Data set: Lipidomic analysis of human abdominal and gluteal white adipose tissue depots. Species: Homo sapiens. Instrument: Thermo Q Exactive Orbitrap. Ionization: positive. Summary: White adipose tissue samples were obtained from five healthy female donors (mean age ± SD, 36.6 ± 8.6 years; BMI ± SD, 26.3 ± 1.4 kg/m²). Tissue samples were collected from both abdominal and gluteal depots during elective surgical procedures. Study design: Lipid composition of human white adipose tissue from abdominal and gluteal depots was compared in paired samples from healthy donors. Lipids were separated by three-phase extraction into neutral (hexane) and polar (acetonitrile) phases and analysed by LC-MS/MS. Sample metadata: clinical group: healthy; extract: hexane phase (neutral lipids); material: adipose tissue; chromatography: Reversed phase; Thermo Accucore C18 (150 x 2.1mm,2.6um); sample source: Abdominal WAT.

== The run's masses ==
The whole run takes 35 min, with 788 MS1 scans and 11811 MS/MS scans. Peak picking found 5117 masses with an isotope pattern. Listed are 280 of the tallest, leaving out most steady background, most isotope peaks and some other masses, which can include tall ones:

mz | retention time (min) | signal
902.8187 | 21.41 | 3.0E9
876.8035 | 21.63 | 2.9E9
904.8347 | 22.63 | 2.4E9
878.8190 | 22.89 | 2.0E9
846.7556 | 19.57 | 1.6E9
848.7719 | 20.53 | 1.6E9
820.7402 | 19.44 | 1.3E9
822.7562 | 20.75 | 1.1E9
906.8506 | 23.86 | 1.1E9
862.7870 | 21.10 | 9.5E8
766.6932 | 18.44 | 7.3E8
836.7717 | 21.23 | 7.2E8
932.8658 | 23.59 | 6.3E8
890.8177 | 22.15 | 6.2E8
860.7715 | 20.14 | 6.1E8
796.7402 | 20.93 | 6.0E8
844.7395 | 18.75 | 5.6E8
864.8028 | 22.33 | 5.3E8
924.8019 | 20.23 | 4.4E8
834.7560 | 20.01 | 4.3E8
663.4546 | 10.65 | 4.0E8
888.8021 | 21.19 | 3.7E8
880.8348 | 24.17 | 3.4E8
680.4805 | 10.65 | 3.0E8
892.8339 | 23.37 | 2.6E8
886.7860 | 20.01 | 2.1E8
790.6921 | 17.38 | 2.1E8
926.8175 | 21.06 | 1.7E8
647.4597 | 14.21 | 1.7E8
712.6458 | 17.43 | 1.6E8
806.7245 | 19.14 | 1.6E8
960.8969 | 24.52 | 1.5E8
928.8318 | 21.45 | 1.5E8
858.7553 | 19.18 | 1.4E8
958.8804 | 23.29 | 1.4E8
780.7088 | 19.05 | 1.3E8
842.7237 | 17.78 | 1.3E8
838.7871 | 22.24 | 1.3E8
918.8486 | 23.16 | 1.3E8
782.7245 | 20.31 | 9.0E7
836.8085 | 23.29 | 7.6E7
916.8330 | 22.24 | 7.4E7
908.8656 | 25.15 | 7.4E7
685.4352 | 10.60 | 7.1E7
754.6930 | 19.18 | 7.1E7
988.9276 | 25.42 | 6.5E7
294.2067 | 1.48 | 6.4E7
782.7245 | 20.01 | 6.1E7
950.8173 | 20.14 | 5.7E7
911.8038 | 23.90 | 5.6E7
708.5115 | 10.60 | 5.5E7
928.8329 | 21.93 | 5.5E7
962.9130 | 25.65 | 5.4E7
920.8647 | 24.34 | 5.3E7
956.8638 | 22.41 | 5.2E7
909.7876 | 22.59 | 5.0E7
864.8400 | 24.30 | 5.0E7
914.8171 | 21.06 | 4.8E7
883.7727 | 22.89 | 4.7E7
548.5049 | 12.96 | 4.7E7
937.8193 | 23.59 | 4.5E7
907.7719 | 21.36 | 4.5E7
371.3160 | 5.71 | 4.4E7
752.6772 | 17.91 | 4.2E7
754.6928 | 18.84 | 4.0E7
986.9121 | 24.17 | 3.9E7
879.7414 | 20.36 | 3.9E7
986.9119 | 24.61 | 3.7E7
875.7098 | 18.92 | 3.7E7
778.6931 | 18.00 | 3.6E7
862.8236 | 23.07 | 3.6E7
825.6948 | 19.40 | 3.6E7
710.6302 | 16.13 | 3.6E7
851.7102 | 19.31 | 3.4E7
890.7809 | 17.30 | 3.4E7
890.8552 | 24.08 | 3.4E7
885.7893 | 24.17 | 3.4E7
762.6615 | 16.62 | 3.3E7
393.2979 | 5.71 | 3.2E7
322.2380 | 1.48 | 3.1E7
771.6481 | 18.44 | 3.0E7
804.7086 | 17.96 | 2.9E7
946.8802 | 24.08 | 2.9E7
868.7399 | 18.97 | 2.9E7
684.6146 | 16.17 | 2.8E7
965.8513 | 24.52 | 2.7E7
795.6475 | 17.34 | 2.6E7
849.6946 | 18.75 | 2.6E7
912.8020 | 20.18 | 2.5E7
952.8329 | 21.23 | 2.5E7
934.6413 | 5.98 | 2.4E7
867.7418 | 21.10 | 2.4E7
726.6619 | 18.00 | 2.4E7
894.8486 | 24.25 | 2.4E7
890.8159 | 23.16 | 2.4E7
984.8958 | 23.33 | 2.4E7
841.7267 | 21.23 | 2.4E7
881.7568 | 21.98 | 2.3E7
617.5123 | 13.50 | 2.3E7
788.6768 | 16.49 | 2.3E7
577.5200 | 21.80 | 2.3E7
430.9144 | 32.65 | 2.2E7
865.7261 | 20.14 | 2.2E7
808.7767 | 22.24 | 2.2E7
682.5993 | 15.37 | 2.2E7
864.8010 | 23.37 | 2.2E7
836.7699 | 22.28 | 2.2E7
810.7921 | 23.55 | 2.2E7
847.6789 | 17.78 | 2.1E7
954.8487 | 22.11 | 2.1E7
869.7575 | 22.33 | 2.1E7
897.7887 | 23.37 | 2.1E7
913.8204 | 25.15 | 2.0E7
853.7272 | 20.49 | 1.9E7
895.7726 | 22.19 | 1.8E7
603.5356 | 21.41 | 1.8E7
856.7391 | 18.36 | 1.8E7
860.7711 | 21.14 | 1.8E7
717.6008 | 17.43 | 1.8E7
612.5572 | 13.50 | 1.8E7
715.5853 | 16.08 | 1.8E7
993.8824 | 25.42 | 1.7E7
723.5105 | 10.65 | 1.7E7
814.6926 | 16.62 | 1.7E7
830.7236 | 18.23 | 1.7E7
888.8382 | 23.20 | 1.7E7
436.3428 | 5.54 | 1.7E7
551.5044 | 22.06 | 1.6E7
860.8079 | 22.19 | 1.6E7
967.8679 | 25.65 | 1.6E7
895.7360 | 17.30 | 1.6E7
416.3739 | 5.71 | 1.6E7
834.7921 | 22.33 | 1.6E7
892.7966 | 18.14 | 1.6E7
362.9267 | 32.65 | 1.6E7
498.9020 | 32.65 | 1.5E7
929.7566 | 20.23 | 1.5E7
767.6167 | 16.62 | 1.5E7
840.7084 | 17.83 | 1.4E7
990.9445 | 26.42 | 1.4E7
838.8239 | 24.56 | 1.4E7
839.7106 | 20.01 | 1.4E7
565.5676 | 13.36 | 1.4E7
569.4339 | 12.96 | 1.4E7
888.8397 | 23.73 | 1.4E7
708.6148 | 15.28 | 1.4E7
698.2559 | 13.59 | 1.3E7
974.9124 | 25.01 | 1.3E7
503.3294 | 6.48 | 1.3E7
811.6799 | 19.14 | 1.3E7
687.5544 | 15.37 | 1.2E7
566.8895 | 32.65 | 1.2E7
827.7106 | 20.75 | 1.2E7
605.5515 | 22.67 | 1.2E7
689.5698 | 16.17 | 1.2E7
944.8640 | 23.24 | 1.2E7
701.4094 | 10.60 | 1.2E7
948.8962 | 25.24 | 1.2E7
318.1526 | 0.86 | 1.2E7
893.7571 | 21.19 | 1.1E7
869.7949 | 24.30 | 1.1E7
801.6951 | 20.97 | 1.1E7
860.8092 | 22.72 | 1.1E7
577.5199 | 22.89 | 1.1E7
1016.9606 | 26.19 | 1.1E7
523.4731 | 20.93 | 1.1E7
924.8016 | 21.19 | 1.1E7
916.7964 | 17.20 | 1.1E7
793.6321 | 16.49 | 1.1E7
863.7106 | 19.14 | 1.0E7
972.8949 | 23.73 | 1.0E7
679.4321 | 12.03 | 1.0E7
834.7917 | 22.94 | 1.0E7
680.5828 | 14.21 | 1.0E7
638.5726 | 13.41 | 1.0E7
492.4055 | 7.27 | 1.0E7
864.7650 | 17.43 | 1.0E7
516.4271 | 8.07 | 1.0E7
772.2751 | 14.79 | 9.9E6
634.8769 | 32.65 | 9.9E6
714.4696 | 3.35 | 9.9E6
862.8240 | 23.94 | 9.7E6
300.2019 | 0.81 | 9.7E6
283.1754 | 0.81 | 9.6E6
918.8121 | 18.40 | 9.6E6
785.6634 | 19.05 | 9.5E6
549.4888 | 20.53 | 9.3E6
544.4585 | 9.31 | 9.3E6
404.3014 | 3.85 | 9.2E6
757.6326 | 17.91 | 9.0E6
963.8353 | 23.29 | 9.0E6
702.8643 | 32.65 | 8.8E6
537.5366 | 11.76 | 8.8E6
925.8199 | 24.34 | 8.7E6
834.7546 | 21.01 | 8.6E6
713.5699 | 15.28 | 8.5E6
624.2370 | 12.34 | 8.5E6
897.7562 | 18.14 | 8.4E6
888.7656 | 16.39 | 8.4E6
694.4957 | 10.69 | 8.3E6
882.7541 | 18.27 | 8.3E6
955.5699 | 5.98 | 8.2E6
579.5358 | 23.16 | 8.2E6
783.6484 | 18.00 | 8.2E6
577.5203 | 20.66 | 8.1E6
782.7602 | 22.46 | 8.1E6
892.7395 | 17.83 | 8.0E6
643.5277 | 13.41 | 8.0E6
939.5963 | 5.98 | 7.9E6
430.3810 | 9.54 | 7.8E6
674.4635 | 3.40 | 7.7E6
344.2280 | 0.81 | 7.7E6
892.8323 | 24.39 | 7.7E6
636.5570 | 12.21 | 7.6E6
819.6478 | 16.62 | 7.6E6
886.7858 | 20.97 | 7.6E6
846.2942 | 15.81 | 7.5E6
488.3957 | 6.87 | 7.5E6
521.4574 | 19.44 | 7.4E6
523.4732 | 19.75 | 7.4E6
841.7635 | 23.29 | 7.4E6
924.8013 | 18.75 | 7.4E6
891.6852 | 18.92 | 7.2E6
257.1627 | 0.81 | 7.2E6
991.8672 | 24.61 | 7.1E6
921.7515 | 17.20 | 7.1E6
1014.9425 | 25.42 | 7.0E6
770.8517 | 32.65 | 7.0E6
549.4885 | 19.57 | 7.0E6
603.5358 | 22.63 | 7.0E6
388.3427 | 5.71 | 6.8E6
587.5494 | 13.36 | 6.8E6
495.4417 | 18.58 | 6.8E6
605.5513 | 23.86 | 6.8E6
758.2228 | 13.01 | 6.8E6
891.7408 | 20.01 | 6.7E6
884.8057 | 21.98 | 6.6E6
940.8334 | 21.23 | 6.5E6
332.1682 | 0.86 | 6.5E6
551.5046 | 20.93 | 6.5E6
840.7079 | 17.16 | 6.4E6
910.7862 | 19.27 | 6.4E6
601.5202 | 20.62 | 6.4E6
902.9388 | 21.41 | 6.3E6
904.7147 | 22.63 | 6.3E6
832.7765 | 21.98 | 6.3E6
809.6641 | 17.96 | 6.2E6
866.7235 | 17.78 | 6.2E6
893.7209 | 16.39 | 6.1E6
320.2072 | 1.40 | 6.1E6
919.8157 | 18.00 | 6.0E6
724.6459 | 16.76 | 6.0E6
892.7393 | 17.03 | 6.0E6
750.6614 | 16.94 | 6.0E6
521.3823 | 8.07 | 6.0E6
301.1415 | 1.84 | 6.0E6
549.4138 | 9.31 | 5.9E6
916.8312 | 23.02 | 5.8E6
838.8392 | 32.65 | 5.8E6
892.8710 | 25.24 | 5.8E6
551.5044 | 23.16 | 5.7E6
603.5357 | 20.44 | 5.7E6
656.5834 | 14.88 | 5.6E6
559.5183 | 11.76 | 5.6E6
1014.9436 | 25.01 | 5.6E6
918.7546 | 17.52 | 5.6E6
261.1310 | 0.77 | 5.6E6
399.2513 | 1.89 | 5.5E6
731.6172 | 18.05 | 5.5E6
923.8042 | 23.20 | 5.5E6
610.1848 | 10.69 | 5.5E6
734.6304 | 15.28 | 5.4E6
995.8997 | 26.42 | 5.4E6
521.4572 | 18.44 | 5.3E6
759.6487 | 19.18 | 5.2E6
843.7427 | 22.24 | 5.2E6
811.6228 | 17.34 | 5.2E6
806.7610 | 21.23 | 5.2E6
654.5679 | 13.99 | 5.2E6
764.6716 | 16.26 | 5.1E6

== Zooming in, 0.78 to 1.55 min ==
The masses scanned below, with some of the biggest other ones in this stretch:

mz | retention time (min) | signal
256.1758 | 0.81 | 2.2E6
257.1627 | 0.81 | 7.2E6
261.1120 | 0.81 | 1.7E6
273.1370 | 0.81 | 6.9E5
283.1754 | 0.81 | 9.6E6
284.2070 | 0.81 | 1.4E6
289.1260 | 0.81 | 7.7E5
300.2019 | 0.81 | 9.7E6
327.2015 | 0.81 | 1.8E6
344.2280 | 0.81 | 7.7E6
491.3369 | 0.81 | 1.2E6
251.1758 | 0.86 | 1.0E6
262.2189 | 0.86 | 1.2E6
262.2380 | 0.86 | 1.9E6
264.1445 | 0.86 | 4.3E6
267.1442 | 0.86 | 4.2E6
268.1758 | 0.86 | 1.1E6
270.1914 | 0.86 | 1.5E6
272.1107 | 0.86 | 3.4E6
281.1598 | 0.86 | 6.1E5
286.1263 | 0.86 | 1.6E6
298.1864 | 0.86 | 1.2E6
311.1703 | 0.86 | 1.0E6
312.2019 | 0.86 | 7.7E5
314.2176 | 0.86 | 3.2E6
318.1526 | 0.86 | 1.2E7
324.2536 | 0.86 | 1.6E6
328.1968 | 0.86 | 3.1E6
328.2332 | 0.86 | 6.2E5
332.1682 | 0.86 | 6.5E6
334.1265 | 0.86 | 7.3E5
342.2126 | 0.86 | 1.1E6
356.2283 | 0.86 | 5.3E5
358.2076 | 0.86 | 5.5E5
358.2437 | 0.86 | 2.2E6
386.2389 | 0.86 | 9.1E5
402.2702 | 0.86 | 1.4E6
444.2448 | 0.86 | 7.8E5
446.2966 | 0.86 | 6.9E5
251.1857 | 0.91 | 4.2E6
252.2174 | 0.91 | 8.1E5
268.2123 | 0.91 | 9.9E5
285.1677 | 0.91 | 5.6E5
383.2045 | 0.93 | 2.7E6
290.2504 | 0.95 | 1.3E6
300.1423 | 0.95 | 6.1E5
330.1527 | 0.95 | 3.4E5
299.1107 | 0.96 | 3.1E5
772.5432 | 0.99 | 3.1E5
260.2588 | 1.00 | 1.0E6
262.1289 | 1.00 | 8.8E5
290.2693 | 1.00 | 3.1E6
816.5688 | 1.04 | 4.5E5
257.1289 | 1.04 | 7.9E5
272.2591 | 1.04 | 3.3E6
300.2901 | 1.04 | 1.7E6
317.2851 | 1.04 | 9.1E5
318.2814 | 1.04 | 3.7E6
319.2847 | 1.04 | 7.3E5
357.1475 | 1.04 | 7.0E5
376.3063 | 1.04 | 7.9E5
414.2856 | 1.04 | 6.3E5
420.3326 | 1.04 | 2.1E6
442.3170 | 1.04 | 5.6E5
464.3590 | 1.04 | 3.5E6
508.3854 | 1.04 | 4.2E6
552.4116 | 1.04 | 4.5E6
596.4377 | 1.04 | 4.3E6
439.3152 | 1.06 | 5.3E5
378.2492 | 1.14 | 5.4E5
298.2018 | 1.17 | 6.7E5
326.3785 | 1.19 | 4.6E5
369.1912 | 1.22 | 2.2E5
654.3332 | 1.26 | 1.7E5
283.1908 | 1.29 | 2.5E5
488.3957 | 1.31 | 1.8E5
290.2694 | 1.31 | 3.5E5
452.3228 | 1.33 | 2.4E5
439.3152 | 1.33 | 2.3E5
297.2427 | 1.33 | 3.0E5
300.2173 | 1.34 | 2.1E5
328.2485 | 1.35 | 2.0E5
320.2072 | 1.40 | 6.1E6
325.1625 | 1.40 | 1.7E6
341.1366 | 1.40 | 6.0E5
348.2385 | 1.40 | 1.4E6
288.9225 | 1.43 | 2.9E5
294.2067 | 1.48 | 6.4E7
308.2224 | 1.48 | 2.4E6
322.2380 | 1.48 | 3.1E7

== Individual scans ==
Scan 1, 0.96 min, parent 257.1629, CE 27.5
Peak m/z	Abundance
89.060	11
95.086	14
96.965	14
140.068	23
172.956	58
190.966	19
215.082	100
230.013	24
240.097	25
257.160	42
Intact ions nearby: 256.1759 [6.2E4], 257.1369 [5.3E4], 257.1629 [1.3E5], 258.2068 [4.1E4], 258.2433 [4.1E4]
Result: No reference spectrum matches. No formula scored well. Fragments with one fitting formula: 95.086 C7H11+. The spectrum may be mixed.

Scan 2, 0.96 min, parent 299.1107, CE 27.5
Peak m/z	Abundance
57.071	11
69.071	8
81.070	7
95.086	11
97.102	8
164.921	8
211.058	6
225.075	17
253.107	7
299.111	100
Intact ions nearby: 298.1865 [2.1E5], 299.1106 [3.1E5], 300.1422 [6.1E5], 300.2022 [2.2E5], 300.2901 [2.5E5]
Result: Tentatively Triethyl citrate, CCOC(=O)CC(O)(CC(=O)OCC)C(=O)OCC (C12H20O7, [M+Na]+). This scan alone may not settle the call. (p = 0.54).
Possible structures for C12H20O7 [M+Na]+ (probability): 54% Triethyl citrate, CCOC(=O)CC(O)(CC(=O)OCC)C(=O)OCC; 46% something else
Annotated peaks: 299.111 C12H20NaO7+ precursor; 253.107 C11H18NaO5+ loss of CH2O2; 225.075 C9H14NaO5+ loss of C3H6O2; 97.102 C7H13+; 95.086 C7H11+; 81.070 C6H9+; 69.071 C5H9+; 57.071 C4H9+

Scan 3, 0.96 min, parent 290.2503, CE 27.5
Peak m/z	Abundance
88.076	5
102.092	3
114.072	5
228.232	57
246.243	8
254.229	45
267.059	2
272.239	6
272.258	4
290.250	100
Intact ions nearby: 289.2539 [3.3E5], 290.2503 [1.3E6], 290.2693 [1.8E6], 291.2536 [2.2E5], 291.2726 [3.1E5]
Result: Likely formula C16H33NO3 ([M+H]+, ion C16H34NO3+). The selected precursor is its M+2 isotope peak. (p = 0.71) The spectrum may be mixed.

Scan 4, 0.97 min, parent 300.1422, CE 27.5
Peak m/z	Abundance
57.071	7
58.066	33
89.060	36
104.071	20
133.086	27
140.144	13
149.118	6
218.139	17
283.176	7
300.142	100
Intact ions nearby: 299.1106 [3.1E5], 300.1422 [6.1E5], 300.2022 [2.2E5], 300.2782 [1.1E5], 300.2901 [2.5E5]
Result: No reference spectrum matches. Ranked ion formulas (unconfirmed): C12H23NNaO6+ 0.15. Fragments with one fitting formula: 149.118 C7H17O3+, 140.144 C9H18N+, 133.086 C6H13O3+, 104.071 C4H10NO2+, 89.060 C4H9O2+, 58.066 C3H8N+, 57.071 C4H9+. The spectrum may be mixed.

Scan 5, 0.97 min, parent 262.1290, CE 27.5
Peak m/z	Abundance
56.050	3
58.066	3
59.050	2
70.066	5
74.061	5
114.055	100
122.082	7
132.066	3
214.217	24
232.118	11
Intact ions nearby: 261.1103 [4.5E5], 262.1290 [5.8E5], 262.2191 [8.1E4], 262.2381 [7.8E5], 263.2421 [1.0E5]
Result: Best ion formula, uncertain: C11H20NO6+. (p = 0.62) The spectrum may be mixed.
Annotated peaks: 232.118 C10H18NO5+ loss of CH2O; 122.082 C4H12NO3+ loss of C7H8O3; 114.055 C5H8NO2+ loss of C6H12O4; 74.061 C3H8NO+ loss of C8H12O5; 70.066 C4H8N+ loss of C7H12O6

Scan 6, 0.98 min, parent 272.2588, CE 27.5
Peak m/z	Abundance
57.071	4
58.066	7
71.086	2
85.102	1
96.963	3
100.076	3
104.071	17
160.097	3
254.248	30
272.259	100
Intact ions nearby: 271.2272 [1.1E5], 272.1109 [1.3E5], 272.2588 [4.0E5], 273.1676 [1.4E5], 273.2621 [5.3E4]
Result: Tentatively 2-(Dodecyldimethylammonio)acetate, CCCCCCCCCCCC[N+](C)(C)CC(=O)[O-] or a related isomer (C16H33NO2, [M+H]+). (p = 0.69).
Annotated peaks: 272.259 C16H34NO2+ precursor; 254.248 C16H32NO+ loss of H2O; 104.071 C4H10NO2+ loss of C12H24; 100.076 C5H10NO+ loss of C11H24O; 85.102 C6H13+ loss of C10H21NO2; 71.086 C5H11+; 58.066 C3H8N+; 57.071 C4H9+

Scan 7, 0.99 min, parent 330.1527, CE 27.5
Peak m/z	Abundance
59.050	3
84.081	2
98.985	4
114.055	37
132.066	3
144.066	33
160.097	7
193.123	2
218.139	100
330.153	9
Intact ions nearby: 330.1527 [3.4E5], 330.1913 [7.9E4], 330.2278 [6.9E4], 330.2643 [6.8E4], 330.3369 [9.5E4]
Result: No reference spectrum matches. No formula scored well. Fragments with one fitting formula: 144.066 C6H10NO3+, 114.055 C5H8NO2+. The spectrum may be mixed.

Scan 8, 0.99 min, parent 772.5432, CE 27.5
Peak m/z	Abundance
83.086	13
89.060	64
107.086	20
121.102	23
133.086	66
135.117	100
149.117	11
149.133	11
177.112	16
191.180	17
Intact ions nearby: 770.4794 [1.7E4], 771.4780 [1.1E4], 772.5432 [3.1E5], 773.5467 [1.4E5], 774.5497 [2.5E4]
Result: Best ion formula, uncertain: C38H78NO14+. The call may need more than this one scan. (p = 0.80).
Annotated peaks: 191.180 C14H23+; 177.112 C8H17O4+; 149.133 C11H17+; 149.117 C7H17O3+; 133.086 C6H13O3+; 107.086 C8H11+; 89.060 C4H9O2+; 83.086 C6H11+

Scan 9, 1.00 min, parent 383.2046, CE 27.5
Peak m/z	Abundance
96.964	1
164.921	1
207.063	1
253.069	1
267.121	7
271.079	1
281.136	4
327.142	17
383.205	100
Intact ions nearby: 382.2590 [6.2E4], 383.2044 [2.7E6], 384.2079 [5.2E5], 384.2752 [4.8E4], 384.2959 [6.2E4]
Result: Ion formula C18H32NaO7+; adduct and structure open.

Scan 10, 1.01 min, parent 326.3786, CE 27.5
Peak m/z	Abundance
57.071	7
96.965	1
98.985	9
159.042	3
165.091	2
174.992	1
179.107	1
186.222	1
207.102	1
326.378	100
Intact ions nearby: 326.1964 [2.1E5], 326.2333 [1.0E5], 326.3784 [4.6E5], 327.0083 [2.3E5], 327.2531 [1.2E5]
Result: Best ion formula, uncertain: C22H48N+. This scan alone may not settle the call.

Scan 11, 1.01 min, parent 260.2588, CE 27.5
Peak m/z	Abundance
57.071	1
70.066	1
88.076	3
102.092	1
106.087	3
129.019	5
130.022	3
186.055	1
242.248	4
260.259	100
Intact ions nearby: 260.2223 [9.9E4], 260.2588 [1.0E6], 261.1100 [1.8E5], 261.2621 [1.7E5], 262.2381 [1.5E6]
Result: Ion formula C15H34NO2+; adduct and structure open. (p = 1.00).
Annotated peaks: 260.259 C15H34NO2+ precursor; 242.248 C15H32NO+ loss of H2O; 57.071 C4H9+

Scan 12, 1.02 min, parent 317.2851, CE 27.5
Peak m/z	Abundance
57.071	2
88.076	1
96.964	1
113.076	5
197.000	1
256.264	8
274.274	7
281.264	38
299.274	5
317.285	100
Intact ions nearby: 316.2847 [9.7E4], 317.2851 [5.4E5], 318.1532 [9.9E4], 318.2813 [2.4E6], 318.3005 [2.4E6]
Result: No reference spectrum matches. No formula scored well. Losses from the precursor: H2O to 299.274, 2 H2O to 281.264.

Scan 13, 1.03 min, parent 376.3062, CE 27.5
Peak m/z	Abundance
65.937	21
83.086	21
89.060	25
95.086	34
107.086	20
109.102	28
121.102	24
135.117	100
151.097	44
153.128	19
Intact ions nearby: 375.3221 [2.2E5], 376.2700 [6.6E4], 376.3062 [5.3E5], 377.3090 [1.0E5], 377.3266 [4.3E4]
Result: Likely formula C20H38O5 ([M+NH4]+, ion C20H42NO5+). (p = 0.88).
Annotated peaks: 153.128 C10H17O+; 151.097 C6H15O4+; 109.102 C8H13+; 107.086 C8H11+; 95.086 C7H11+; 83.086 C6H11+

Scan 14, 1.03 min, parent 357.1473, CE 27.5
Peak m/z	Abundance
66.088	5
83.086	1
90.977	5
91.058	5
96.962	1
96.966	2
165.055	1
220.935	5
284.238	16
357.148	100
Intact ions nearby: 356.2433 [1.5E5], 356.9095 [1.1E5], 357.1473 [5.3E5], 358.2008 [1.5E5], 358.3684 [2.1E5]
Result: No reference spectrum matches. No formula scored well. Fragments with one fitting formula: 83.086 C6H11+.

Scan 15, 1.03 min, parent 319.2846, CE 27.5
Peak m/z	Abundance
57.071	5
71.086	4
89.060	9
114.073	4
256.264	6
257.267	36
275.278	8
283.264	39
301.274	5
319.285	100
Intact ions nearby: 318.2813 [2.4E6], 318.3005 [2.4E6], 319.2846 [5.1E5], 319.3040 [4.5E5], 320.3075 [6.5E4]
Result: Tentatively Triethylene Glycol Monododecyl Ether, CCCCCCCCCCCCOCCOCCOCCO or a related isomer (C18H38O4, [M+H]+). The call may need more than this one scan. (p = 0.60).
Possible structures for C18H38O4 [M+H]+ (probability): 42% Triethylene Glycol Monododecyl Ether, CCCCCCCCCCCCOCCOCCOCCO; 58% something else
Annotated peaks: 319.285 C18H39O4+ precursor; 301.274 C18H37O3+ loss of H2O; 283.264 C18H35O2+ loss of 2 H2O; 71.086 C5H11+; 57.071 C4H9+

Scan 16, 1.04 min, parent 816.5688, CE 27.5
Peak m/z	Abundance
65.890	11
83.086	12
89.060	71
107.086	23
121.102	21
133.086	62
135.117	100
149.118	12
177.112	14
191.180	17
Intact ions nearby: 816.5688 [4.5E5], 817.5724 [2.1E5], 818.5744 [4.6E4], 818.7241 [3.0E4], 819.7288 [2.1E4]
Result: Best ion formula, uncertain: C40H82NO15+. The call may need more than this one scan. (p = 0.83).
Possible structures for C40H78O15 [M+NH4]+ (probability): 31% CCCCCCCC(=O)OCCOCCOCCOCCOCCOCCOCCOCCOCCOCCOCCOCCOC(=O)CCCCCCC; 8% CCCCCCCCCC(=O)OCCOCCOCCOCCOCCOCCOCCOCCOCCOCCOCCOCCOC(=O)CCCCC; 8% CCCCC(CC)C(=O)OCCOCCOCCOCCOCCOCCOCCOCCOCCOCCOCCOCCOC(=O)C(CC)CCCC; 6% CCCCCCCC(=O)OCCOCCOCCOCCOCCOCCOCCOCCOCCOCCOCCOCCOC(=O)C(CC)CCCC; 47% something else
Annotated peaks: 191.180 C14H23+; 177.112 C8H17O4+; 149.118 C7H17O3+; 133.086 C6H13O3+; 107.086 C8H11+; 89.060 C4H9O2+; 83.086 C6H11+

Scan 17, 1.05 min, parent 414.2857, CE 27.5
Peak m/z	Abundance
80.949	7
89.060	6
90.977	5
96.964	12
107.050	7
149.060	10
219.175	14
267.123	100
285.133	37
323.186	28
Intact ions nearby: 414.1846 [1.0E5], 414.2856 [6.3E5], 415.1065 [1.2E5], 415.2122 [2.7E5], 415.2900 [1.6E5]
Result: Ion formula C22H40NO6+; adduct and structure open. Much of the strong signal is not assigned to this ion.

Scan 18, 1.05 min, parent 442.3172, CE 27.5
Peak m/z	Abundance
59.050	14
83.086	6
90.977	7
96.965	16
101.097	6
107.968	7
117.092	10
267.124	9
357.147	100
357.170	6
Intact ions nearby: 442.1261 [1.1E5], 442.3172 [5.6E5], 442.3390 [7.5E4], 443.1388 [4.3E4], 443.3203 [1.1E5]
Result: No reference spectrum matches. No formula scored well. Fragments with one fitting formula: 117.092 C6H13O2+, 101.097 C6H13O+, 83.086 C6H11+, 59.050 C3H7O+.

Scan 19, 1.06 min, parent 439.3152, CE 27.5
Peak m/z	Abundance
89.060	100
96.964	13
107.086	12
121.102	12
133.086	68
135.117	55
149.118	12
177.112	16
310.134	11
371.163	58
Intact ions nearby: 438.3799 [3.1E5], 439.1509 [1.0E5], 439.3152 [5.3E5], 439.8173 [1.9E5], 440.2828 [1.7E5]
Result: Best ion formula, uncertain: C22H44N2NaO5+. Another ion of the same compound would help confirm this. (p = 0.76).
Annotated peaks: 149.118 C7H17O3+; 107.086 C8H11+

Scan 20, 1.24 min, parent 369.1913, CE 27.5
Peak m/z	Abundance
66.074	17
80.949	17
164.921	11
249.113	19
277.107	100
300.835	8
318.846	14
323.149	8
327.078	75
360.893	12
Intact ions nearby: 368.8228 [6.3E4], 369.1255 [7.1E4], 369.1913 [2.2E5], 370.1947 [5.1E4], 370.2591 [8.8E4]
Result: Likely formula C19H28O7 ([M+H]+, ion C19H29O7+). Much of the strong signal is not assigned to this ion. The spectrum may be mixed.

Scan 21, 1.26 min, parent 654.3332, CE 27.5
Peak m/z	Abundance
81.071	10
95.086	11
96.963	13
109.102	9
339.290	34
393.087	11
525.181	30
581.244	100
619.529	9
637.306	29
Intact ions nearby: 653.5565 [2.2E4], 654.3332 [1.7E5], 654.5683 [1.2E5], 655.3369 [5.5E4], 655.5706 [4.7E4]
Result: Best ion formula, uncertain: C33H54NO8P2+. The call may need more than this one scan. (p = 0.68).
Possible structures for C33H50O8P2 [M+NH4]+ (probability): 34% CC(C)(C)c1ccc(OP2(=O)OCC3(CO2)COP(=O)(Oc2ccc(C(C)(C)C)cc2C(C)(C)C)OC3)c(C(C)(C)C)c1; 66% something else
Annotated peaks: 581.244 C29H43O8P2+ loss of C4H11N; 525.181 C25H35O8P2+ loss of C8H19N; 109.102 C8H13+; 95.086 C7H11+; 81.071 C6H9+

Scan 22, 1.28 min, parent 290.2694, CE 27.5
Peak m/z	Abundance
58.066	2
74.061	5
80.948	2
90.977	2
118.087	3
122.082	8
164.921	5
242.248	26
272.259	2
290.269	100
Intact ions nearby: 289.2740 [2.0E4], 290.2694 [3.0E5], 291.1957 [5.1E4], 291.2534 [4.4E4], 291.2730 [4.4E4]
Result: Likely formula C16H35NO3 ([M+H]+, ion C16H36NO3+). (p = 0.87).
Possible structures for C16H35NO3 [M+H]+ (probability): 49% N,N-bis(2-hydroxyethyl)dodecan-1-amine oxide, CCCCCCCCCCCC[N+]([O-])(CCO)CCO; 51% something else
Annotated peaks: 290.269 C16H36NO3+ precursor; 272.259 C16H34NO2+ loss of H2O; 242.248 C15H32NO+ loss of CH4O2; 122.082 C4H12NO3+ loss of C12H24; 118.087 C5H12NO2+ loss of C11H24O; 74.061 C3H8NO+; 58.066 C3H8N+

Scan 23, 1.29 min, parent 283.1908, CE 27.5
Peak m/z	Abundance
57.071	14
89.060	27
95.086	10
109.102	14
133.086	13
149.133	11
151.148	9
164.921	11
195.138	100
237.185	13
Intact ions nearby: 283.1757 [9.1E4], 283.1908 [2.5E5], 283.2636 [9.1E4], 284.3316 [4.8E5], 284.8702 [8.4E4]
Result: Likely formula C16H26O4 ([M+H]+, ion C16H27O4+). (p = 0.87) The spectrum may be mixed.
Annotated peaks: 237.185 C15H25O2+ loss of CH2O2; 195.138 C12H19O2+ loss of C4H8O2; 151.148 C11H19+ loss of C5H8O4; 149.133 C11H17+ loss of C5H10O4; 109.102 C8H13+ loss of C8H14O4; 95.086 C7H11+ loss of C9H16O4; 57.071 C4H9+

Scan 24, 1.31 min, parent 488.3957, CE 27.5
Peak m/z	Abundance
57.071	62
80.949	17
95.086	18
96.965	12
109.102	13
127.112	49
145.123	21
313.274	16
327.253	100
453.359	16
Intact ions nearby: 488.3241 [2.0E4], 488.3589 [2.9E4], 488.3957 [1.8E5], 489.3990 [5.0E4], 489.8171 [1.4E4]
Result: Ion formula C27H54NO6+; adduct and structure open. (p = 1.00). Class: Glycerolipids.
Annotated peaks: 453.359 C27H49O5+ loss of H2O + NH3; 313.274 C19H37O3+ loss of C8H17NO3; 145.123 C8H17O2+; 127.112 C8H15O+; 109.102 C8H13+; 95.086 C7H11+; 57.071 C4H9+

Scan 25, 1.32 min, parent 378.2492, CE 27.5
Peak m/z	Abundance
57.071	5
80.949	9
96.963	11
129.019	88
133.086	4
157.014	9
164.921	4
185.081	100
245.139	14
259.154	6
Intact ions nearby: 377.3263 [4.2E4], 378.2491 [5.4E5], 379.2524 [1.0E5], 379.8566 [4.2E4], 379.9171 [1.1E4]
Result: Likely Tributyl citrate, CCCCOC(=O)CC(O)(CC(=O)OCCCC)C(=O)OCCCC (C18H32O7, [M+NH4]+). (p = 0.73).
Possible structures for C18H32O7 [M+NH4]+ (probability): 73% Tributyl citrate, CCCCOC(=O)CC(O)(CC(=O)OCCCC)C(=O)OCCCC; 5% tris(2-methylpropyl) 2-hydroxypropane-1,2,3-tricarboxylate, CC(C)COC(=O)CC(O)(CC(=O)OCC(C)C)C(=O)OCC(C)C; 3% dibutyl 2-(1-butylperoxyethenyl)-2-hydroxybutanedioate, C=C(OOCCCC)C(O)(CC(=O)OCCCC)C(=O)OCCCC; 19% something else
Annotated peaks: 259.154 C13H23O5+ loss of C5H13NO2; 245.139 C12H21O5+ (piece *C(O)(CC(=O)OCCCC)C(=O)OCCCC); 185.081 C9H13O4+; 157.014 C6H5O5+; 133.086 C6H13O3+; 129.019 C5H5O4+; 57.071 C4H9+ (piece *CCCC)

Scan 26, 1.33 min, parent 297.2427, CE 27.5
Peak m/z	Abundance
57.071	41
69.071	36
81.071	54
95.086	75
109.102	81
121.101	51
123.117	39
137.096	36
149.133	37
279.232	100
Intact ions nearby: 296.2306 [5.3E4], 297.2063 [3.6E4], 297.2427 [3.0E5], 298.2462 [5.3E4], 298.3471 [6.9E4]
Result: Ion formula C18H33O3+; adduct and structure open. (p = 1.00).
Annotated peaks: 149.133 C11H17+ loss of C7H16O3; 137.096 C9H13O+ loss of C9H20O2; 109.102 C8H13+ loss of C10H20O3; 95.086 C7H11+; 81.071 C6H9+; 69.071 C5H9+; 57.071 C4H9+

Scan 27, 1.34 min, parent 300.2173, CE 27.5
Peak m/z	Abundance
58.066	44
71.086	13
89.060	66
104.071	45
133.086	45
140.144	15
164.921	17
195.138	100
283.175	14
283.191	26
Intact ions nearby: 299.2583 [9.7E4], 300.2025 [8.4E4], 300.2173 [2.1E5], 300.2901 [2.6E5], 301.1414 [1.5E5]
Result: Best ion formula, uncertain: C16H30NO4+. (p = 0.89) The spectrum may be mixed.
Annotated peaks: 195.138 C12H19O2+ loss of C4H11NO2; 71.086 C5H11+

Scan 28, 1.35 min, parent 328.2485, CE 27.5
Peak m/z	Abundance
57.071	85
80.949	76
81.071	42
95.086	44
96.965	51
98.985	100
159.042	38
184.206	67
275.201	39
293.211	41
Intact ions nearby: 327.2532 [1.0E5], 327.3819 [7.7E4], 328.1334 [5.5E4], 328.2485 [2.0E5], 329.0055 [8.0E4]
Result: Best ion formula, uncertain: C18H34NO4+. The spectrum may be mixed.

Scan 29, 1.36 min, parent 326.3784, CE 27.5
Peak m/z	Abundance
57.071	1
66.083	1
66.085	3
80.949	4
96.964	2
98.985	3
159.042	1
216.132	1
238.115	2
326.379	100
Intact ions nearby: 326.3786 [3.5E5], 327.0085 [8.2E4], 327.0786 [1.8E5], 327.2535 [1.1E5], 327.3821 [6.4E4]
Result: Best ion formula, uncertain: C22H48N+. The call may need more than this one scan.

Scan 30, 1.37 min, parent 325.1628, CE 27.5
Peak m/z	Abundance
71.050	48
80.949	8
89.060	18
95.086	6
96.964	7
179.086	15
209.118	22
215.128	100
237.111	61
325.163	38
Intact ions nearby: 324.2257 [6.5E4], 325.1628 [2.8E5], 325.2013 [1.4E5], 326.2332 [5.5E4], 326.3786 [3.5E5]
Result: Likely Tributyrin (C4:0), CCCC(=O)OCC(COC(=O)CCC)OC(=O)CCC (C15H26O6, [M+Na]+). (p = 0.82).
Possible structures for C15H26O6 [M+Na]+ (probability): 82% Tributyrin (C4:0), CCCC(=O)OCC(COC(=O)CCC)OC(=O)CCC; 4% 1,1-di(butanoyloxy)propyl butanoate, CCCC(=O)OC(CC)(OC(=O)CCC)OC(=O)CCC; 3% 2,3-bis(2-methylpropanoyloxy)propyl 2-methylpropanoate, CC(C)C(=O)OCC(COC(=O)C(C)C)OC(=O)C(C)C; 11% something else
Annotated peaks: 325.163 C15H26NaO6+ precursor; 237.111 C11H18NaO4+ loss of C4H8O2; 215.128 C11H19O4+ loss of C4H7NaO2; 209.118 C12H17O3+; 95.086 C7H11+; 89.060 C4H9O2+ (piece *OC(=O)CCC); 71.050 C4H7O+ (piece *C(=O)CCC)

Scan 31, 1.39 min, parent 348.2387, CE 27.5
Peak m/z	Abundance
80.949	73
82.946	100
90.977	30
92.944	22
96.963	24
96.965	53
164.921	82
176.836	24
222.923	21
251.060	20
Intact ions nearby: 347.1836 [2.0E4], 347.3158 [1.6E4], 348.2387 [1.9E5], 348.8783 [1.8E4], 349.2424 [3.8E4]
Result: Best ion formula, uncertain: C17H34NO6+. The call may need more than this one scan. Much of the strong signal is not assigned to this ion.

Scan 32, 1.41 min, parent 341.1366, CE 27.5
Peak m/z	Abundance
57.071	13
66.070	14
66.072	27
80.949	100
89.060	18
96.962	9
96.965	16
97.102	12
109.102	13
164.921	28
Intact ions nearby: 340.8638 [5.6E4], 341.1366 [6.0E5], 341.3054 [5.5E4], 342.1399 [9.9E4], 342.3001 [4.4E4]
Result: Appears at about the same time as scan 30, and the two masses fit one molecule, C15H26O6, as [M+Na]+ there and [M+K]+ here. The ion is then C15H26KO6+.

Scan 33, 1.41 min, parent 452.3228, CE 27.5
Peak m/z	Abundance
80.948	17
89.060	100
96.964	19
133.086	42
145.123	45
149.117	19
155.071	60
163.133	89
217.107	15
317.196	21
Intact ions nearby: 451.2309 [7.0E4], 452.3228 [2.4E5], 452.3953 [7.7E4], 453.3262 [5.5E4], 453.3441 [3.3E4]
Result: Likely Bis[2-(2-butoxyethoxy)ethyl] hexandioate, CCCCOCCOCCOC(=O)CCCCC(=O)OCCOCCOCCCC (C22H42O8, [M+NH4]+). (p = 0.72).
Possible structures for C22H42O8 [M+NH4]+ (probability): 72% Bis[2-(2-butoxyethoxy)ethyl] hexandioate, CCCCOCCOCCOC(=O)CCCCC(=O)OCCOCCOCCCC; 28% something else
Annotated peaks: 217.107 C10H17O5+; 163.133 C8H19O3+ (piece *OCCOCCOCCCC); 155.071 C8H11O3+; 149.117 C7H17O3+; 145.123 C8H17O2+ (piece *CCOCCOCCCC); 133.086 C6H13O3+; 89.060 C4H9O2+

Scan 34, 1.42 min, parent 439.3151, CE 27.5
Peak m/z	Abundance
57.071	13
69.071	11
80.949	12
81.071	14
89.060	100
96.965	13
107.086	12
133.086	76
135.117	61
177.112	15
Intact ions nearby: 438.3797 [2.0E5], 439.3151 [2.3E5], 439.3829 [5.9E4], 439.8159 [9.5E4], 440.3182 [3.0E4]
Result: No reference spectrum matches. No formula scored well. Fragments with one fitting formula: 133.086 C6H13O3+, 107.086 C8H11+, 89.060 C4H9O2+, 81.071 C6H9+, 69.071 C5H9+, 57.071 C4H9+.

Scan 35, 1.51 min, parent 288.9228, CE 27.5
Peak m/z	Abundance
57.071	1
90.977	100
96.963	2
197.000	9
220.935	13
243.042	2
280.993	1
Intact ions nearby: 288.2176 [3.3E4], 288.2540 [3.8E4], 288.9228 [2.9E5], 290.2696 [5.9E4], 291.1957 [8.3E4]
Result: Reads as inorganic or metal-containing ion. (p = 0.80)

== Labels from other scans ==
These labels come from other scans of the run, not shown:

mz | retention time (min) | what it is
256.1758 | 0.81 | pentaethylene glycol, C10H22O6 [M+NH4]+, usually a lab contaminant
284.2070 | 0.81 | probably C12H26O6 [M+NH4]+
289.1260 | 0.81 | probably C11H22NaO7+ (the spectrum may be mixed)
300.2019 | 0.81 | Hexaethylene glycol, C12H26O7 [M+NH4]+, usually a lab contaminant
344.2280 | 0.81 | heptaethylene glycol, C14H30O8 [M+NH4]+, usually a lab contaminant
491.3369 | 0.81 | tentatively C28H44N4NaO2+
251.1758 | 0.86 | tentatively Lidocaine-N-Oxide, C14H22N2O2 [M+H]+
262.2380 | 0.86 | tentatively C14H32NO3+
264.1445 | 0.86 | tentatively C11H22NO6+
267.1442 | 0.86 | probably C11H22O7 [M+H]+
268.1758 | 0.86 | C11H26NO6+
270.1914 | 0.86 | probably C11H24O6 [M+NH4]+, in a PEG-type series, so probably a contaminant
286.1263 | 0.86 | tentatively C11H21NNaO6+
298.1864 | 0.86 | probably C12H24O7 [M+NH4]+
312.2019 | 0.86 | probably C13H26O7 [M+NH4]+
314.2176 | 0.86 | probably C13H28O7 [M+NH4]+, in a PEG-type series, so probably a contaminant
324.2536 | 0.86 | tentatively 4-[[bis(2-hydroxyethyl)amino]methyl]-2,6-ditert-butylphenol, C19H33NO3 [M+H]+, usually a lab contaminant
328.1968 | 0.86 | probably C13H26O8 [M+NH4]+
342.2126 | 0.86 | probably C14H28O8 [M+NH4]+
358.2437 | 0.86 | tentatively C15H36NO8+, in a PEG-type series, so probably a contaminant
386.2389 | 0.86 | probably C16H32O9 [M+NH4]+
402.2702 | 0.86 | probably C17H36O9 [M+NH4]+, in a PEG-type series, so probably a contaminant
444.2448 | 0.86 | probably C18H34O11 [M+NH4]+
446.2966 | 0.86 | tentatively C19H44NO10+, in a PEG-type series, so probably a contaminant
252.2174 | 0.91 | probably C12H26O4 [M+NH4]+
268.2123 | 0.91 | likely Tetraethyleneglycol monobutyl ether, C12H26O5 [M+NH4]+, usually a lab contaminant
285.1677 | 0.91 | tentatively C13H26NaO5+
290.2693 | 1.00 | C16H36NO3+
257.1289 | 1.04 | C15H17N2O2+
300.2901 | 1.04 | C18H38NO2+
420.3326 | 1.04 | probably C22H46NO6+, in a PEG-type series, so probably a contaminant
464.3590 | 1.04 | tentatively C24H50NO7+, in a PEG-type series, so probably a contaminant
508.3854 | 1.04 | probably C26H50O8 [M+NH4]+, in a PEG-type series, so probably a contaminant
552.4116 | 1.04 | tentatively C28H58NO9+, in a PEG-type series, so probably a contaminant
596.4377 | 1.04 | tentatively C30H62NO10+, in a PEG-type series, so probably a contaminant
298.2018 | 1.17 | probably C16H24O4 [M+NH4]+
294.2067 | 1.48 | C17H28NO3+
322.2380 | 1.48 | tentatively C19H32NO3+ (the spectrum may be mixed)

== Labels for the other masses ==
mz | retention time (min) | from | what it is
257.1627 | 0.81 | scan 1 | unknown
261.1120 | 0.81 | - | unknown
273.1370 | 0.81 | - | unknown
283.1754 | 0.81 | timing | probably [M+H]+ of the molecule that gives 300.2019 (Hexaethylene glycol), usually a lab contaminant
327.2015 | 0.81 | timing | probably [M+H]+ of the molecule that gives 344.2280 (heptaethylene glycol), usually a lab contaminant
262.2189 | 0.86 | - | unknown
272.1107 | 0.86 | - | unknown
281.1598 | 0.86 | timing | probably [M+H]+ of the molecule that gives 298.1864 (C12H24O7)
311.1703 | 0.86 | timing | probably [M+H]+ of the molecule that gives 328.1968 (C13H26O8)
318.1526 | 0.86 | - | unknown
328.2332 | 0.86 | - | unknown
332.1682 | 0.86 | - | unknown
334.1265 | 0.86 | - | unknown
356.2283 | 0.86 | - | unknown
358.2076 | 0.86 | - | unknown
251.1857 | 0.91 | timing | probably [M+H]+ of the molecule that gives 268.2123 (likely Tetraethyleneglycol monobutyl ether), usually a lab contaminant
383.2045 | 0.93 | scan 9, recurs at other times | probably C18H32NaO7+ (perhaps background, or a peak's tail)
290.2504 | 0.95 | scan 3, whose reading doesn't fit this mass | unknown
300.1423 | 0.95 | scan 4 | unknown
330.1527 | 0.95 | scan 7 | unknown
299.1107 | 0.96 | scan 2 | tentatively Triethyl citrate, C12H20O7 [M+Na]+, usually a lab contaminant
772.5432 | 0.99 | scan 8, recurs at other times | tentatively C38H78NO14+ (perhaps background, or a peak's tail)
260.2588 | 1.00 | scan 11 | C15H34NO2+
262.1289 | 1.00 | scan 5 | tentatively C11H20NO6+ (the spectrum may be mixed)
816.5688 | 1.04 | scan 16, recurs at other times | tentatively C40H82NO15+ (perhaps background, or a peak's tail)
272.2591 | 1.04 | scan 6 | tentatively 2-(Dodecyldimethylammonio)acetate or an isomer, C16H33NO2 [M+H]+, usually a lab contaminant
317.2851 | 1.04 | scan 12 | unknown
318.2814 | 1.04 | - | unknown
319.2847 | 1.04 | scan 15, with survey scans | probably an isotope peak of 318.2814, and not the ion that its scan alone suggests
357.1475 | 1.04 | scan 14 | unknown
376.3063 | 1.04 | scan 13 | probably C20H38O5 [M+NH4]+, in a PEG-type series, so probably a contaminant
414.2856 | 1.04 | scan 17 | probably C22H40NO6+ (the spectrum may be mixed)
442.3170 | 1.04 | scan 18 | unknown
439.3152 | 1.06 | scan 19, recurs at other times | tentatively C22H44N2NaO5+ (perhaps background, or a peak's tail)
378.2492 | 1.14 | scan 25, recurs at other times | likely Tributyl citrate, C18H32O7 [M+NH4]+, usually a lab contaminant (perhaps background, or a peak's tail)
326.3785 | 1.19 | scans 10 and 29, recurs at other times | tentatively C22H48N+ (perhaps background, or a peak's tail)
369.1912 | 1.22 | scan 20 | probably C19H28O7 [M+H]+ (the spectrum may be mixed)
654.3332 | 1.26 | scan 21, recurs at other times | tentatively C33H54NO8P2+ (perhaps background, or a peak's tail)
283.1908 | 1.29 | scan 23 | probably C16H26O4 [M+H]+ (the spectrum may be mixed)
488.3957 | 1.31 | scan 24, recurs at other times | C27H54NO6+ (perhaps background, or a peak's tail)
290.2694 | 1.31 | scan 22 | probably C16H35NO3 [M+H]+
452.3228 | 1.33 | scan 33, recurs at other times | likely Bis[2-(2-butoxyethoxy)ethyl] hexandioate, C22H42O8 [M+NH4]+, usually a lab contaminant (perhaps background, or a peak's tail)
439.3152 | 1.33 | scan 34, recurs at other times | unknown (perhaps background, or a peak's tail)
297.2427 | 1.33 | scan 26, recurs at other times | C18H33O3+ (perhaps background, or a peak's tail)
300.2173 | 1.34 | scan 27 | tentatively C16H30NO4+ (the spectrum may be mixed)
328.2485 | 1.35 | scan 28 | tentatively C18H34NO4+ (the spectrum may be mixed)
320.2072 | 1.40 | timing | probably [M+NH4]+ of the molecule that gives 325.1625 (likely Tributyrin (C4:0))
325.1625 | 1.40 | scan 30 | likely Tributyrin (C4:0), C15H26O6 [M+Na]+
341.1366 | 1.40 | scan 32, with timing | probably [M+K]+ of the molecule that gives 325.1625 (likely Tributyrin (C4:0))
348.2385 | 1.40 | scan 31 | tentatively C17H34NO6+ (the spectrum may be mixed)
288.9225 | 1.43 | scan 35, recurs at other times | probably an inorganic or metal-containing ion (perhaps background, or a peak's tail)
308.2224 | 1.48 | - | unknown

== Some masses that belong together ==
- At 0.81 min, 2 masses probably come from one molecule, Hexaethylene glycol (C12H26O7), usually a lab contaminant: 300.2019 [M+NH4]+ and 283.1754 [M+H]+.
- At 0.81 min, 2 masses probably come from one molecule, heptaethylene glycol (C14H30O8), usually a lab contaminant: 344.2280 [M+NH4]+ and 327.2015 [M+H]+.
- At 0.86 min, 2 masses probably come from one molecule, C13H26O8: 328.1968 [M+NH4]+ and 311.1703 [M+H]+.
- At 0.86 min, 2 masses probably come from one molecule, C12H24O7: 298.1864 [M+NH4]+ and 281.1598 [M+H]+.
- At 0.91 min, 2 masses probably come from one molecule, likely Tetraethyleneglycol monobutyl ether (C12H26O5), usually a lab contaminant: 268.2123 [M+NH4]+ and 251.1857 [M+H]+.
- At 1.40 min, 3 masses probably come from one molecule, likely Tributyrin (C4:0) (C15H26O6): 325.1625 [M+Na]+, 320.2072 [M+NH4]+ and 341.1366 [M+K]+.